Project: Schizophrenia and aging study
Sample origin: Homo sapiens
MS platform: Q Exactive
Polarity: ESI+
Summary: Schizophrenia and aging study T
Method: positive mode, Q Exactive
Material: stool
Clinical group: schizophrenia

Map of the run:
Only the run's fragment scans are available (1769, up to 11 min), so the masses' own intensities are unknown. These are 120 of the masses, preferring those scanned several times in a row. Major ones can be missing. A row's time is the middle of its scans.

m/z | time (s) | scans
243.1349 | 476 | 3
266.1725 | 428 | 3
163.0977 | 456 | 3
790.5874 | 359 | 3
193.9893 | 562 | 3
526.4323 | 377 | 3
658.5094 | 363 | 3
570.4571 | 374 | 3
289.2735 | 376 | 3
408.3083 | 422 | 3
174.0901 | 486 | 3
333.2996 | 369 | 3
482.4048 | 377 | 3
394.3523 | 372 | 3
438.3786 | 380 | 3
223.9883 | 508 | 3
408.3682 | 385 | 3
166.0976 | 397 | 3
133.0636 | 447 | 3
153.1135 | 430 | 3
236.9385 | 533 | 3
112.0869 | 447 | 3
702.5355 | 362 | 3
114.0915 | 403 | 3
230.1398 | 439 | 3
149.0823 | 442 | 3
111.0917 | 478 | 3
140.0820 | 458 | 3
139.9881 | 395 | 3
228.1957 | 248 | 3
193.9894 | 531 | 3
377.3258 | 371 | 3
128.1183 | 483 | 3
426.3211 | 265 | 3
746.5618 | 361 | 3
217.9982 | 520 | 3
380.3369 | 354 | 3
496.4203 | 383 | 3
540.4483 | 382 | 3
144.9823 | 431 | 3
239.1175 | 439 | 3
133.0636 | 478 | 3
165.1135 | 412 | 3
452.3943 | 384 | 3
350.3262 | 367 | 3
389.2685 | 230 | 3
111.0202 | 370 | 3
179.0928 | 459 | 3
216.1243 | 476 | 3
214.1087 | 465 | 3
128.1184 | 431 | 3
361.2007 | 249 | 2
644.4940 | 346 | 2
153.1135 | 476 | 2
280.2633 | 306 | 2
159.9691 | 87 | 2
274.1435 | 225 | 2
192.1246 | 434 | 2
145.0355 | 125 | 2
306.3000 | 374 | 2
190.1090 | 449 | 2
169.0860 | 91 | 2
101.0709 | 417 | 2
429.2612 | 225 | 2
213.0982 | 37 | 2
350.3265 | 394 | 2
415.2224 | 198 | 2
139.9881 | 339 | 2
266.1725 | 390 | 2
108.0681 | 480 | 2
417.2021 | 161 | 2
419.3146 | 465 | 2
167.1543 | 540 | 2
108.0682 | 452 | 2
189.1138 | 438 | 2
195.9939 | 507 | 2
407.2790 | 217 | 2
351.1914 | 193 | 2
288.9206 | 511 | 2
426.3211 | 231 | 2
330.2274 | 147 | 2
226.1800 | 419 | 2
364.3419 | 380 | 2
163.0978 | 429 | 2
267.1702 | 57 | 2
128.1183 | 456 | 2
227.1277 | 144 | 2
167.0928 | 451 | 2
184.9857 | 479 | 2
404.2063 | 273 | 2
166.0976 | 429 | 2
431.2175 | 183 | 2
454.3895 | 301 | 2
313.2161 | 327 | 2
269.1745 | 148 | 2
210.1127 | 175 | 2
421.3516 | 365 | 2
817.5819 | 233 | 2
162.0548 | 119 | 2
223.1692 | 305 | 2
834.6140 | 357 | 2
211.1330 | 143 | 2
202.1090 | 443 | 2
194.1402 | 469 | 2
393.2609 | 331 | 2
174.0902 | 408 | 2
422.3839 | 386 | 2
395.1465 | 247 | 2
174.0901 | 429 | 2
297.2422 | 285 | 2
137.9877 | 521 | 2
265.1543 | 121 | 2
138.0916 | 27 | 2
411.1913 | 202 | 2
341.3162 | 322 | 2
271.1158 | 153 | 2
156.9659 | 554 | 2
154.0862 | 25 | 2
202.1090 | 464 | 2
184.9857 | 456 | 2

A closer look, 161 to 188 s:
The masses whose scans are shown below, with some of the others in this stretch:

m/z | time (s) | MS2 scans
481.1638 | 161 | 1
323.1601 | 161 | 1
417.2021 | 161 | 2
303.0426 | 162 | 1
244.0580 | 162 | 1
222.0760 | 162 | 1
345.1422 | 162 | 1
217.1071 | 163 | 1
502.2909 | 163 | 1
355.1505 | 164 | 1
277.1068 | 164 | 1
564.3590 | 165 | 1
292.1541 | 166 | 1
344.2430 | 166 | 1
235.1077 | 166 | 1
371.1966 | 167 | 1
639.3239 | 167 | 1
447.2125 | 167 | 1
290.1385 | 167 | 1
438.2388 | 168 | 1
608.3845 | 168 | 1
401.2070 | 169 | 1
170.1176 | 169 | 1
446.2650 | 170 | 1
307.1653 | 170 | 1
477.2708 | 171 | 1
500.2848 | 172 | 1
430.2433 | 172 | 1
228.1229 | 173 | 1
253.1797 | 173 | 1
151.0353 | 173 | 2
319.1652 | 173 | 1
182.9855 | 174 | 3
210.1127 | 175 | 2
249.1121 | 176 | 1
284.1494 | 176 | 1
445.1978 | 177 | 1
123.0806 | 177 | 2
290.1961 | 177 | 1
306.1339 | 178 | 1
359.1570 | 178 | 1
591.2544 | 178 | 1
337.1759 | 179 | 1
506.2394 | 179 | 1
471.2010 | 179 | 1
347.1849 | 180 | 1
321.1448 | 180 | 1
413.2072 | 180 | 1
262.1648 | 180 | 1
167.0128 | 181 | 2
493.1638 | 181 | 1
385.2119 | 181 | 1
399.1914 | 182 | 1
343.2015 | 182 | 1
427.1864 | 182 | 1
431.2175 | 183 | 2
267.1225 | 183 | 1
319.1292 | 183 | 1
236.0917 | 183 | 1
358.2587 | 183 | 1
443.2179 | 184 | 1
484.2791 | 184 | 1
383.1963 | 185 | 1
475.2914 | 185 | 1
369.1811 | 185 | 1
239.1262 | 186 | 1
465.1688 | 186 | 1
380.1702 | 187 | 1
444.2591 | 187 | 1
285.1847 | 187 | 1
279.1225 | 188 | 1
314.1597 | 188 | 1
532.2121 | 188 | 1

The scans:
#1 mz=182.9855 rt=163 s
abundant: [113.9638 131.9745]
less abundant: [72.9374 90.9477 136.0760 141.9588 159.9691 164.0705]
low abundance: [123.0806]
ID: Likely inorganic or metal-containing ion. Confidence 0.80.

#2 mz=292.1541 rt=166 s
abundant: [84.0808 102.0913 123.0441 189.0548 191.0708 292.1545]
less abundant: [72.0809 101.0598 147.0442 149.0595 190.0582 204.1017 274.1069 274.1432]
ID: Ion formula C16H22NO4+; adduct and structure open. Confidence 0.98.
Fragment ions:
292.1545 C16H22NO4+ precursor
274.1432 C16H20NO3+ (H2O lost)
204.1017 C12H14NO2+ (C4H8O2 lost)
191.0708 C11H11O3+ (C5H11NO lost)
189.0548 C11H9O3+ (C5H13NO lost)
149.0595 C9H9O2+ (C7H13NO2 lost)
147.0442 C9H7O2+ (C7H15NO2 lost)
123.0441 C7H7O2+ (C9H15NO2 lost)
102.0913 C5H12NO+ (C11H10O3 lost)
101.0598 C5H9O2+ (C11H13NO2 lost)
84.0808 C5H10N+
72.0809 C4H10N+

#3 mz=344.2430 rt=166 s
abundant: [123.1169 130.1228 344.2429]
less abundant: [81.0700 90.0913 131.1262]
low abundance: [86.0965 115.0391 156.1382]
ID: Likely formula C18H33NO5 ([M+H]+, ion C18H34NO5+). Confidence 0.93.
Fragment ions:
344.2429 C18H34NO5+ precursor
156.1382 C9H18NO+ (C9H16O4 lost)
130.1228 C7H16NO+
123.1169 C9H15+
115.0391 C5H7O3+
90.0913 C4H12NO+
86.0965 C5H12N+
81.0700 C6H9+

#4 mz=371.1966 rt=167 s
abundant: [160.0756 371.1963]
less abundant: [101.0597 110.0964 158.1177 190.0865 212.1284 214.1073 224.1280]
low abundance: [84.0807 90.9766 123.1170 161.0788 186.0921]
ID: Likely formula C21H26N2O4 ([M+H]+, ion C21H27N2O4+). Confidence 0.96.
Ranked candidates for C21H26N2O4 [M+H]+:
0.10 CCC1CN2CCc3c([nH]c4cccc(O)c34)C2CC1C(=COC)C(=O)O (in silico)
0.04 COC(=O)C1C(O)CCC2CN3CCc4c([nH]c5ccc(O)cc45)C3CC21
0.86 something else
Fragment ions:
371.1963 C21H27N2O4+ precursor
224.1280 C12H18NO3+ (C9H9NO lost)
214.1073 C10H16NO4+ (C11H11N lost)
212.1284 C11H18NO3+ (C10H9NO lost)
190.0865 C11H12NO2+ (C10H15NO2 lost)
186.0921 C12H12NO+ (C9H15NO3 lost)
160.0756 C10H10NO+
158.1177 C8H16NO2+
123.1170 C9H15+
110.0964 C7H12N+
101.0597 C5H9O2+
84.0807 C5H10N+

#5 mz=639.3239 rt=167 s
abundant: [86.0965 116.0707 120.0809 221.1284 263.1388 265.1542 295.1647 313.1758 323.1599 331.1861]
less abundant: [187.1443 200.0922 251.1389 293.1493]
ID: Likely formula C30H46N4O11 ([M+H]+, ion C30H47N4O11+). Confidence 0.94. Likely class: Carboxylic acids and derivatives.
Ranked candidates for C30H46N4O11 [M+H]+:
0.18 CC(C)CC(NC(=O)C(NCC(=O)C(O)C(O)C(O)CO)C(C)O)C(=O)NC(Cc1ccccc1)C(=O)N1CCCC1C(=O)O (in silico)
0.82 something else
Fragment ions:
331.1861 C15H27N2O6+
323.1599 C16H23N2O5+
313.1758 C15H25N2O5+
295.1647 C15H23N2O4+
293.1493 C15H21N2O4+
265.1542 C14H21N2O3+
263.1388 C14H19N2O3+
251.1389 C13H19N2O3+
221.1284 C12H17N2O2+
200.0922 C9H14NO4+
187.1443 C9H19N2O2+
120.0809 C8H10N+
116.0707 C5H10NO2+
86.0965 C5H12N+

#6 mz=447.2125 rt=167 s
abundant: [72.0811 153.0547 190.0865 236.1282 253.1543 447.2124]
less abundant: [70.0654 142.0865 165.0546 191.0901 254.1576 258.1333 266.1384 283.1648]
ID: Tentative composition C23H31N2O7+. Confidence 0.55.
Fragment ions:
447.2124 C23H31N2O7+ precursor
283.1648 C14H23N2O4+ (C9H8O3 lost)
266.1384 C14H20NO4+ (C9H11NO3 lost)
258.1333 C12H20NO5+ (C11H11NO2 lost)
253.1543 C13H21N2O3+ (C10H10O4 lost)
236.1282 C13H18NO3+
190.0865 C11H12NO2+
165.0546 C9H9O3+
153.0547 C8H9O3+
142.0865 C7H12NO2+
72.0811 C4H10N+
70.0654 C4H8N+

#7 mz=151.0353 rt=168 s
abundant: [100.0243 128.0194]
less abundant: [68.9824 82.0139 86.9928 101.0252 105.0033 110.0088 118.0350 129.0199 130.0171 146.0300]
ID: Probably not a sample metabolite as such: magnesium adduct ion, MgC5H7N2O2+. Confidence 0.79.

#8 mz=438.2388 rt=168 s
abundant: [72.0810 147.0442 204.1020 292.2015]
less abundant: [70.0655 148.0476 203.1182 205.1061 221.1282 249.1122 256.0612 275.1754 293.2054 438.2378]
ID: Level 3: C25H31N3O4 | [M+H]+ | Dicoumaroyl Spermidine or isomer | O=C(C=Cc1ccc(O)cc1)NCCCCNCCCNC(=O)C=Cc1ccc(O)cc1. (Benzene and substituted derivatives).
Fragment ions:
438.2378 C25H32N3O4+ precursor
292.2015 C16H26N3O2+ (C9H6O2 lost)
275.1754 C16H23N2O2+ (C9H9NO2 lost)
221.1282 C12H17N2O2+
204.1020 C12H14NO2+
203.1182 C12H15N2O+
147.0442 C9H7O2+
72.0810 C4H10N+

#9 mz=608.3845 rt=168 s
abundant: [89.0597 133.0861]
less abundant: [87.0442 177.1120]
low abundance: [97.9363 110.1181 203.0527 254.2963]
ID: [M+NH4]+ of C26H54O14: HO-PEG13-OH, OCCOCCOCCOCCOCCOCCOCCOCCOCCOCCOCCOCCOCCO. Confidence 0.95. Likely class: Organooxygen compounds.
Ranked candidates for C26H54O14 [M+NH4]+:
0.95 HO-PEG13-OH, OCCOCCOCCOCCOCCOCCOCCOCCOCCOCCOCCOCCOCCO
0.05 something else
Fragment ions:
177.1120 C8H17O4+ from *CCOCCOCCOCCO
133.0861 C6H13O3+ from *CCOCCOCCO
89.0597 C4H9O2+ from *CCOCCO
87.0442 C4H7O2+

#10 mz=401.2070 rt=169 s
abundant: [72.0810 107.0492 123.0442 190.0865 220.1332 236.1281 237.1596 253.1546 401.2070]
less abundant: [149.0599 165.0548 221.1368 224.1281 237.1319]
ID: Ion formula C22H29N2O5+; adduct and structure open. Confidence 0.99. Likely class: Phenols.
Fragment ions:
401.2070 C22H29N2O5+ precursor
253.1546 C13H21N2O3+ (C9H8O2 lost)
237.1596 C13H21N2O2+ (C9H8O3 lost)
236.1281 C13H18NO3+ (C9H11NO2 lost)
224.1281 C12H18NO3+ (C10H11NO2 lost)
220.1332 C13H18NO2+ (C9H11NO3 lost)
190.0865 C11H12NO2+
165.0548 C9H9O3+
149.0599 C9H9O2+
123.0442 C7H7O2+
107.0492 C7H7O+
72.0810 C4H10N+

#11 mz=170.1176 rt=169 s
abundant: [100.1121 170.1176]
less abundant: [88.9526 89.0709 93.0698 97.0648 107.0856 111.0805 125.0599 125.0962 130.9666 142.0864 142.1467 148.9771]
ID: Tentative composition C9H16NO2+. Confidence 0.88.
Fragment ions:
170.1176 C9H16NO2+ precursor
142.0864 C7H12NO2+ (C2H4 lost)
125.0962 C8H13O+ (CH3NO lost)
125.0599 C7H9O2+ (C2H7N lost)
111.0805 C7H11O+ (C2H5NO lost)
107.0856 C8H11+ (CH5NO2 lost)
100.1121 C6H14N+ (C3H2O2 lost)
97.0648 C6H9O+ (C3H7NO lost)
93.0698 C7H9+ (C2H7NO2 lost)

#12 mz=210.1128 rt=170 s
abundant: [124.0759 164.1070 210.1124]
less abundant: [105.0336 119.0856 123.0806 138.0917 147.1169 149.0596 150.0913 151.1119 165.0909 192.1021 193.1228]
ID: Ion formula C11H16NO3+; adduct and structure open. Confidence 1.00.
Fragment ions:
210.1124 C11H16NO3+ precursor
192.1021 C11H14NO2+ (H2O lost)
165.0909 C10H13O2+ (CH3NO lost)
164.1070 C10H14NO+ (CH2O2 lost)
151.1119 C10H15O+ (CHNO2 lost)
150.0913 C9H12NO+ (C2H4O2 lost)
149.0596 C9H9O2+ (C2H7NO lost)
138.0917 C8H12NO+ (C3H4O2 lost)
124.0759 C7H10NO+ (C4H6O2 lost)
123.0806 C8H11O+ (C3H5NO2 lost)
119.0856 C9H11+ (C2H5NO3 lost)
105.0336 C7H5O+ (C4H11NO2 lost)

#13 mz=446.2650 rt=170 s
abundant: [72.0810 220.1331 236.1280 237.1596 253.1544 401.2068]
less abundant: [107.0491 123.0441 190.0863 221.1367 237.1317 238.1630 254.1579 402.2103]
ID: Tentative composition C24H36N3O5+. Confidence 0.83.
Fragment ions:
401.2068 C22H29N2O5+ (C2H7N lost)
253.1544 C13H21N2O3+ (C11H15NO2 lost)
237.1596 C13H21N2O2+
236.1280 C13H18NO3+
220.1331 C13H18NO2+
190.0863 C11H12NO2+
123.0441 C7H7O2+
107.0491 C7H7O+
72.0810 C4H10N+

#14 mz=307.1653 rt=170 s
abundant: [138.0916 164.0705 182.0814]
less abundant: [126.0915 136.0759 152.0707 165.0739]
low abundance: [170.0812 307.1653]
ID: Ion formula C16H23N2O4+; adduct and structure open. Confidence 0.99.
Fragment ions:
307.1653 C16H23N2O4+ precursor
182.0814 C9H12NO3+ (C7H11NO lost)
170.0812 C8H12NO3+ (C8H11NO lost)
164.0705 C9H10NO2+ (C7H13NO2 lost)
152.0707 C8H10NO2+ (C8H13NO2 lost)
138.0916 C8H12NO+ (C8H11NO3 lost)
136.0759 C8H10NO+ (C8H13NO3 lost)
126.0915 C7H12NO+ (C9H11NO3 lost)

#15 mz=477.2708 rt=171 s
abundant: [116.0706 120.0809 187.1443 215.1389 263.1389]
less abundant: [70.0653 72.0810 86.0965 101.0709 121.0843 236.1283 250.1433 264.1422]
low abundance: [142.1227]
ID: Likely formula C24H36N4O6 ([M+H]+, ion C24H37N4O6+). Confidence 0.97. Likely class: Polypeptides.
Ranked candidates for C24H36N4O6 [M+H]+:
0.19 CCC(C)C(NC(=O)C(N)C(C)O)C(=O)NC(Cc1ccccc1)C(=O)N1CCCC1C(=O)O (in silico)
0.03 CC(C)CC(NC(=O)C(N)C(C)O)C(=O)NC(Cc1ccccc1)C(=O)N1CCCC1C(=O)O (in silico)
0.78 something else
Fragment ions:
263.1389 C14H19N2O3+
250.1433 C14H20NO3+
236.1283 C13H18NO3+
215.1389 C10H19N2O3+
187.1443 C9H19N2O2+
142.1227 C8H16NO+
120.0809 C8H10N+
116.0706 C5H10NO2+
101.0709 C4H9N2O+
86.0965 C5H12N+
72.0810 C4H10N+
70.0653 C4H8N+

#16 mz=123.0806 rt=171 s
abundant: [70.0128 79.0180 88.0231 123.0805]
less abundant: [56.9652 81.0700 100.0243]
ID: Likely formula C8H10O ([M+H]+, ion C8H11O+).

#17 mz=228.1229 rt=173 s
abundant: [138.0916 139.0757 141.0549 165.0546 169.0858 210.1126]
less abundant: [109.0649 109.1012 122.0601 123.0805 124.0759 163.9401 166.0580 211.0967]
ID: Ion formula C11H18NO4+; adduct and structure open. Confidence 0.99.
Fragment ions:
211.0967 C11H15O4+ (NH3 lost)
210.1126 C11H16NO3+ (H2O lost)
169.0858 C9H13O3+ (C2H5NO lost)
165.0546 C9H9O3+
141.0549 C7H9O3+ (C4H9NO lost)
139.0757 C8H11O2+ (C3H7NO2 lost)
138.0916 C8H12NO+ (C3H6O3 lost)
124.0759 C7H10NO+ (C4H8O3 lost)
123.0805 C8H11O+ (C3H7NO3 lost)
122.0601 C7H8NO+ (C4H10O3 lost)
109.1012 C8H13+ (C3H5NO4 lost)
109.0649 C7H9O+ (C4H9NO3 lost)

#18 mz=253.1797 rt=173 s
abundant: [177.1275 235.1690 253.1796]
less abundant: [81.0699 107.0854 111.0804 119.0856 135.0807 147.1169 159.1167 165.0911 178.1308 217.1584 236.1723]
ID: Likely formula C15H24O3 ([M+H]+, ion C15H25O3+). Confidence 0.97.
Fragment ions:
253.1796 C15H25O3+ precursor
235.1690 C15H23O2+ (H2O lost)
217.1584 C15H21O+ (2 H2O lost)
177.1275 C12H17O+ (C3H8O2 lost)
165.0911 C10H13O2+ (C5H12O lost)
159.1167 C12H15+
147.1169 C11H15+ (C4H10O3 lost)
135.0807 C9H11O+ (C6H14O2 lost)
119.0856 C9H11+ (C6H14O3 lost)
111.0804 C7H11O+ (C8H14O2 lost)
107.0854 C8H11+ (C7H14O3 lost)
81.0699 C6H9+ (C9H16O3 lost)

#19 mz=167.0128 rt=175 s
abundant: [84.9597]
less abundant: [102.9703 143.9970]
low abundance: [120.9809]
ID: Likely inorganic or metal-containing ion. Confidence 0.80.

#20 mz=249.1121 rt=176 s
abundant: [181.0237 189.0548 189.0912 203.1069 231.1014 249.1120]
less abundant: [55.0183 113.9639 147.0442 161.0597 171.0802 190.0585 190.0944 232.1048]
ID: Ion formula C14H17O4+; adduct and structure open. Confidence 1.00.
Fragment ions:
249.1120 C14H17O4+ precursor
231.1014 C14H15O3+ (H2O lost)
203.1069 C13H15O2+ (CH2O2 lost)
189.0912 C12H13O2+ (C2H4O2 lost)
189.0548 C11H9O3+ (C3H8O lost)
171.0802 C12H11O+ (C2H6O3 lost)
161.0597 C10H9O2+ (C4H8O2 lost)
147.0442 C9H7O2+ (C5H10O2 lost)
55.0183 C3H3O+ (C11H14O3 lost)

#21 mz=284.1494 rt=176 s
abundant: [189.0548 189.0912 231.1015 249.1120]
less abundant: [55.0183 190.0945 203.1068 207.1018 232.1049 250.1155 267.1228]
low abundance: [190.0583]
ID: Tentative composition C14H22NO5+. Confidence 0.86.
Fragment ions:
267.1228 C14H19O5+ (NH3 lost)
249.1120 C14H17O4+ (H2O + NH3 lost)
231.1015 C14H15O3+ (2 H2O + NH3 lost)
207.1018 C12H15O3+ (C2H7NO2 lost)
203.1068 C13H15O2+
189.0912 C12H13O2+
189.0548 C11H9O3+
55.0183 C3H3O+

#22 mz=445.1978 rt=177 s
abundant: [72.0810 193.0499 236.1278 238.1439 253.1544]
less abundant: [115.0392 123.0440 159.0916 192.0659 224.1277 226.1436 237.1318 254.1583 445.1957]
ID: By mass alone: 159.0916 C10H11N2+, 123.0440 C7H7O2+, 115.0392 C5H7O3+, 72.0810 C4H10N+. No formula scored well. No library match.

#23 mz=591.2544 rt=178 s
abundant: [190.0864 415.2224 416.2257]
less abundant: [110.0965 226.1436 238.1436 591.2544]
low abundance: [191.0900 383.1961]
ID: Mass differences fit C6H8O6 to 415.2224. By mass alone: 110.0965 C7H12N+. Candidate ion formulas, none certain: C29H39N2O11+ 0.33. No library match.

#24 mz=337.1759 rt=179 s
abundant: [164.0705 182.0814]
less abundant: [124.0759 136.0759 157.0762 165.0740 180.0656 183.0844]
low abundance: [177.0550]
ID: Likely formula C17H24N2O5 ([M+H]+, ion C17H25N2O5+). A better scan would help confirm this. Confidence 0.76.
Fragment ions:
182.0814 C9H12NO3+ (C8H13NO2 lost)
180.0656 C9H10NO3+ (C8H15NO2 lost)
177.0550 C10H9O3+ (C7H16N2O2 lost)
164.0705 C9H10NO2+ (C8H15NO3 lost)
157.0762 C10H9N2+ (C7H16O5 lost)
136.0759 C8H10NO+
124.0759 C7H10NO+

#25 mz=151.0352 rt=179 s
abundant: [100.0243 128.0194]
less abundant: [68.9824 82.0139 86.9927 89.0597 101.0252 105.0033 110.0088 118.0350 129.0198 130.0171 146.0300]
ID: Probably not a sample metabolite as such: magnesium adduct ion, MgC5H7N2O2+. Confidence 0.79.

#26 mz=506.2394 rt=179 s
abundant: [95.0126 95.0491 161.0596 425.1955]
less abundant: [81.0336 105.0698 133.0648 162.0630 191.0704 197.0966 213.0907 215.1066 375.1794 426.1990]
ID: Likely formula C26H32O9 ([M+NH4]+, ion C26H36NO9+). Confidence 0.98.
Ranked candidates for C26H32O9 [M+NH4]+:
0.07 Limonoate A-ring-lactone, CC1(C)OC2CC(=O)OCC23C1CC(=O)C1(C)C3CCC(C)(C(O)c2ccoc2)C12OC2C(=O)O
0.04 CC1(C)OC(=O)CC(O)C2(C)C1CC(=O)C1(C)C2C(O)CC2(C)C(c3ccoc3)OC(=O)C3OC321
0.89 something else
Fragment ions:
425.1955 C25H29O6+
375.1794 C21H27O6+ (C5H9NO3 lost)
215.1066 C14H15O2+
213.0907 C14H13O2+
197.0966 C14H13O+
191.0704 C11H11O3+
161.0596 C10H9O2+
133.0648 C9H9O+
105.0698 C8H9+
95.0491 C6H7O+
95.0126 C5H3O2+
81.0336 C5H5O+

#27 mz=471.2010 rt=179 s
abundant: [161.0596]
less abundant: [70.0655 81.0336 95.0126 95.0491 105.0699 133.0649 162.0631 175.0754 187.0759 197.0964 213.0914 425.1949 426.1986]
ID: Appears at about the same time as scan 26, and the two masses fit one molecule, C26H32O9, as [M+NH4]+ there and [M+H-H2O]+ here. Going by this scan only: Tentative: Limonin (C26H30O8, [M+H]+), CC1(C)OC2CC(=O)OCC23C1CC(=O)C1(C)C3CCC2(C)C(c3ccoc3)OC(=O)C3OC321, or a close isomer. Belongs to Lipids and lipid-like molecules / Prenol lipids.
Fragment ions:
425.1949 C25H29O6+ (CH2O2 lost)
213.0914 C14H13O2+
197.0964 C14H13O+
187.0759 C12H11O2+
175.0754 C11H11O2+
161.0596 C10H9O2+
133.0649 C9H9O+
105.0699 C8H9+
95.0491 C6H7O+
95.0126 C5H3O2+
81.0336 C5H5O+

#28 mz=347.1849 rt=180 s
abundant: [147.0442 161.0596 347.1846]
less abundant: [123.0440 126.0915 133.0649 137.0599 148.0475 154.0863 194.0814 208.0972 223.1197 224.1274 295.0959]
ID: Likely formula C20H26O5 ([M+H]+, ion C20H27O5+). Confidence 0.78.
Fragment ions:
347.1846 C20H27O5+ precursor
161.0596 C10H9O2+ (C10H18O3 lost)
147.0442 C9H7O2+
137.0599 C8H9O2+
133.0649 C9H9O+
123.0440 C7H7O2+

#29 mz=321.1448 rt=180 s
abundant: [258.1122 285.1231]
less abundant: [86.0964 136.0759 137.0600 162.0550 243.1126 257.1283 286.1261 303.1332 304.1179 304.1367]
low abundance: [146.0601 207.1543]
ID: Likely formula C16H20N2O5 ([M+H]+, ion C16H21N2O5+). Confidence 0.86.
Fragment ions:
304.1179 C16H18NO5+ (NH3 lost)
303.1332 C16H19N2O4+ (H2O lost)
285.1231 C16H17N2O3+ (2 H2O lost)
258.1122 C15H16NO3+ (CH5NO2 lost)
257.1283 C15H17N2O2+ (CH2O2 + H2O lost)
243.1126 C14H15N2O2+ (C2H6O3 lost)
162.0550 C9H8NO2+ (C7H13NO3 lost)
146.0601 C9H8NO+ (C7H13NO4 lost)
137.0600 C8H9O2+ (C8H12N2O3 lost)
136.0759 C8H10NO+ (C8H11NO4 lost)
86.0964 C5H12N+

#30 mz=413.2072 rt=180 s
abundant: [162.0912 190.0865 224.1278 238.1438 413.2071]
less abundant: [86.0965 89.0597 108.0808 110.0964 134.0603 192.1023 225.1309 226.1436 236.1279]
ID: Tentative composition C23H29N2O5+. Confidence 0.57.
Ranked candidates for C23H28N2O5 [M+H]+:
0.04 C=CC1CN2CCC3(C(=O)Nc4cccc(OC)c43)C2CC1C(=COC)C(=O)CO
0.04 C=CC1CN2CCC3(O)C(=Nc4cccc(OC)c43)C2CC1C(=COC)C(=O)OC
0.03 C=CC1CN2CCC3(C(=O)Nc4cccc(OC)c43)C2CC1C(=COC)C(=O)OC
0.89 something else
Fragment ions:
413.2071 C23H29N2O5+ precursor
238.1438 C13H20NO3+ (C10H9NO2 lost)
236.1279 C13H18NO3+ (C10H11NO2 lost)
226.1436 C12H20NO3+ (C11H9NO2 lost)
224.1278 C12H18NO3+ (C11H11NO2 lost)
192.1023 C11H14NO2+
190.0865 C11H12NO2+
162.0912 C10H12NO+
134.0603 C8H8NO+
110.0964 C7H12N+
108.0808 C7H10N+
86.0965 C5H12N+

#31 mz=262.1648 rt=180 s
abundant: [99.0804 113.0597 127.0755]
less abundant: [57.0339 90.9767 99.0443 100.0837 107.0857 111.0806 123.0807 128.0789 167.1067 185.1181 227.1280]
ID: Likely formula C12H20O5 ([M+NH4]+, ion C12H24NO5+). Confidence 0.94.
Fragment ions:
227.1280 C12H19O4+ (H2O + NH3 lost)
185.1181 C10H17O3+ (C2H7NO2 lost)
167.1067 C10H15O2+
127.0755 C7H11O2+ (C5H13NO3 lost)
123.0807 C8H11O+
113.0597 C6H9O2+ (C6H15NO3 lost)
111.0806 C7H11O+ (C5H13NO4 lost)
107.0857 C8H11+
99.0804 C6H11O+ (C6H13NO4 lost)
99.0443 C5H7O2+ (C7H17NO3 lost)
57.0339 C3H5O+

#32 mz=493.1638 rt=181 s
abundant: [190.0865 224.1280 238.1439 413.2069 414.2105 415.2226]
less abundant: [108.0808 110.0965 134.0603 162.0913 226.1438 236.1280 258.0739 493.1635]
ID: Tentative composition C23H29N2O8S+. Confidence 0.57.
Fragment ions:
493.1635 C23H29N2O8S+ precursor
413.2069 C23H29N2O5+ (SO3 lost)
238.1439 C13H20NO3+
236.1280 C13H18NO3+
226.1438 C12H20NO3+
224.1280 C12H18NO3+
190.0865 C11H12NO2+
162.0913 C10H12NO+
134.0603 C8H8NO+
110.0965 C7H12N+
108.0808 C7H10N+

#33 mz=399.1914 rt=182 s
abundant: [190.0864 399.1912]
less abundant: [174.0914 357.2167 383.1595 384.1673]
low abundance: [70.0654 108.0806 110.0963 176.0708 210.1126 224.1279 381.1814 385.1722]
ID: Likely formula C22H26N2O5 ([M+H]+, ion C22H27N2O5+). Confidence 0.80.
Fragment ions:
399.1912 C22H27N2O5+ precursor
384.1673 C21H24N2O5+•
383.1595 C21H23N2O5+ (CH4 lost)
381.1814 C22H25N2O4+ (H2O lost)
224.1279 C12H18NO3+ (C10H9NO2 lost)
210.1126 C11H16NO3+ (C11H11NO2 lost)
190.0864 C11H12NO2+
176.0708 C10H10NO2+
174.0914 C11H12NO+
110.0963 C7H12N+
108.0806 C7H10N+
70.0654 C4H8N+

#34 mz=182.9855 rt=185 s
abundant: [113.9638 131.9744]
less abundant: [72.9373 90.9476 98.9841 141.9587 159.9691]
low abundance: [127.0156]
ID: Likely inorganic or metal-containing ion. Confidence 0.80.

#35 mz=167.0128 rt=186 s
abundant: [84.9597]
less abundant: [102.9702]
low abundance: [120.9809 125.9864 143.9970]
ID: Likely inorganic or metal-containing ion. Confidence 0.80.

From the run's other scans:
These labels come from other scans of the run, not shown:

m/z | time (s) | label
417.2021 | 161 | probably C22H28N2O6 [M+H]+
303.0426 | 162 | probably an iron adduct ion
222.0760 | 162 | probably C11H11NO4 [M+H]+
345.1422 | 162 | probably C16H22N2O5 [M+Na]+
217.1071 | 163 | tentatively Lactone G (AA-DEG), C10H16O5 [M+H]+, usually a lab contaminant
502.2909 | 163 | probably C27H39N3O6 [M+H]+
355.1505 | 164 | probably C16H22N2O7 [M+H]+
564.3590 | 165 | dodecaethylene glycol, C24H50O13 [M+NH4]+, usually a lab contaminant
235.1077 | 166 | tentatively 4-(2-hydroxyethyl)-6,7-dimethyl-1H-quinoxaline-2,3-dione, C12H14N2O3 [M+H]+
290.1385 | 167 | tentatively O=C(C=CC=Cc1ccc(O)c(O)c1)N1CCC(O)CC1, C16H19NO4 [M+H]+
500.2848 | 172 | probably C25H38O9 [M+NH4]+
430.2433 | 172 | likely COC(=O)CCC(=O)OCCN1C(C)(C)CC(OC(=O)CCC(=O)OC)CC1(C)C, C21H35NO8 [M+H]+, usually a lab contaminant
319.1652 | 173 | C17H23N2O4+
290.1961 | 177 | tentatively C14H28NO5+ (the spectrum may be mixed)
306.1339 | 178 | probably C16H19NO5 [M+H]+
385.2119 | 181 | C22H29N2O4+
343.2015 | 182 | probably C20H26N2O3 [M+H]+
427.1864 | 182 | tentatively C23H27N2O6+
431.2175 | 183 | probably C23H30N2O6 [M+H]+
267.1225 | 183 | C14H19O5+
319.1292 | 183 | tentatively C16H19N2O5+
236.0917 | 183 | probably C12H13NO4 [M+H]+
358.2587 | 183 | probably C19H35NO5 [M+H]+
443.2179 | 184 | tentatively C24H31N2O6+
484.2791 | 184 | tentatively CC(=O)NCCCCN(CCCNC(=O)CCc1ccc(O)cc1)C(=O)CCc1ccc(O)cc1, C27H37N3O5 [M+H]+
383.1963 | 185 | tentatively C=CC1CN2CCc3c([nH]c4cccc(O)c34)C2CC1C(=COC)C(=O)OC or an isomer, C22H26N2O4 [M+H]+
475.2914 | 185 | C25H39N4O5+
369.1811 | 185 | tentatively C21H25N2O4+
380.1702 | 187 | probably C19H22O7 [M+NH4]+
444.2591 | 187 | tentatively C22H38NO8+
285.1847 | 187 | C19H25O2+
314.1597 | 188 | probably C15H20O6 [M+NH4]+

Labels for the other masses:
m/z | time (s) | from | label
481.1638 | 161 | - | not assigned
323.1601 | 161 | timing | probably [M+H]+ of the molecule that gives 345.1422 (C16H22N2O5)
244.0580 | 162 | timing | probably [M+Na]+ of the molecule that gives 222.0760 (C11H11NO4)
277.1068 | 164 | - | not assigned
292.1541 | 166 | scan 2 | C16H22NO4+
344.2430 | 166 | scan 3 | probably C18H33NO5 [M+H]+
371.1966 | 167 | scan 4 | probably C21H26N2O4 [M+H]+
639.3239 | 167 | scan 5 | probably C30H46N4O11 [M+H]+
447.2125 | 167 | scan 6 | tentatively C23H31N2O7+
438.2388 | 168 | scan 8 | tentatively Dicoumaroyl Spermidine or an isomer, C25H31N3O4 [M+H]+
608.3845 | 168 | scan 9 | HO-PEG13-OH, C26H54O14 [M+NH4]+, usually a lab contaminant
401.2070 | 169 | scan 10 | C22H29N2O5+
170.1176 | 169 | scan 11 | tentatively C9H16NO2+
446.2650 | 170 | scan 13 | tentatively C24H36N3O5+
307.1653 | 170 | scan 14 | C16H23N2O4+
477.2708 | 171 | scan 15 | probably C24H36N4O6 [M+H]+
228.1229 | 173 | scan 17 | C11H18NO4+
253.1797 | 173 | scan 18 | probably C15H24O3 [M+H]+
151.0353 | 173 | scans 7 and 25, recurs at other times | probably a magnesium adduct ion (perhaps background, or a peak's tail)
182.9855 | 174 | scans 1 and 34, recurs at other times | probably an inorganic or metal-containing ion (perhaps background, or a peak's tail)
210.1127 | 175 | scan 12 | C11H16NO3+
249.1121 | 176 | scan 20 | C14H17O4+
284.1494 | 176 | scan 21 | tentatively C14H22NO5+
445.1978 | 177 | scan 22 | not assigned
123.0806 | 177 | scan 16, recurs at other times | probably C8H10O [M+H]+ (perhaps background, or a peak's tail)
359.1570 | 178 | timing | probably [M+Na]+ of the molecule that gives 337.1759 (C17H24N2O5)
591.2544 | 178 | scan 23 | not assigned
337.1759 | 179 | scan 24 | probably C17H24N2O5 [M+H]+
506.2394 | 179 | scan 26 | probably C26H32O9 [M+NH4]+
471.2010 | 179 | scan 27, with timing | tentatively Limonin or an isomer, C26H30O8 [M+H]+, though it may just be [M+H-H2O]+ of the molecule that gives 506.2394 (C26H32O9)
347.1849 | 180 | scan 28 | probably C20H26O5 [M+H]+
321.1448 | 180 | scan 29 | probably C16H20N2O5 [M+H]+
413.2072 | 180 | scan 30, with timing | probably [M+H-H2O]+ of the molecule that gives 431.2175 (C23H30N2O6)
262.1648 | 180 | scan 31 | probably C12H20O5 [M+NH4]+
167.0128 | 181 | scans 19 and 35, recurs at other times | probably an inorganic or metal-containing ion (perhaps background, or a peak's tail)
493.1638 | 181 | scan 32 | tentatively C23H29N2O8S+
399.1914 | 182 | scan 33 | probably C22H26N2O5 [M+H]+
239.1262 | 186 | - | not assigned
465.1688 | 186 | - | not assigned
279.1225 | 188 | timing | probably [M+H-H2O]+ of the molecule that gives 314.1597 (C15H20O6)
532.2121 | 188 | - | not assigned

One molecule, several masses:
- At 162 s, 2 masses probably come from one molecule, C11H11NO4: 222.0760 [M+H]+ and 244.0580 [M+Na]+.
- At 162 s, 2 masses probably come from one molecule, C16H22N2O5: 345.1422 [M+Na]+ and 323.1601 [M+H]+.
- At 179 s, 2 masses probably come from one molecule, C17H24N2O5: 337.1759 [M+H]+ and 359.1570 [M+Na]+.
- At 183 s, 2 masses probably come from one molecule, C23H30N2O6: 431.2175 [M+H]+ and 413.2072 [M+H-H2O]+.
- At 188 s, 2 masses probably come from one molecule, C15H20O6: 314.1597 [M+NH4]+ and 279.1225 [M+H-H2O]+.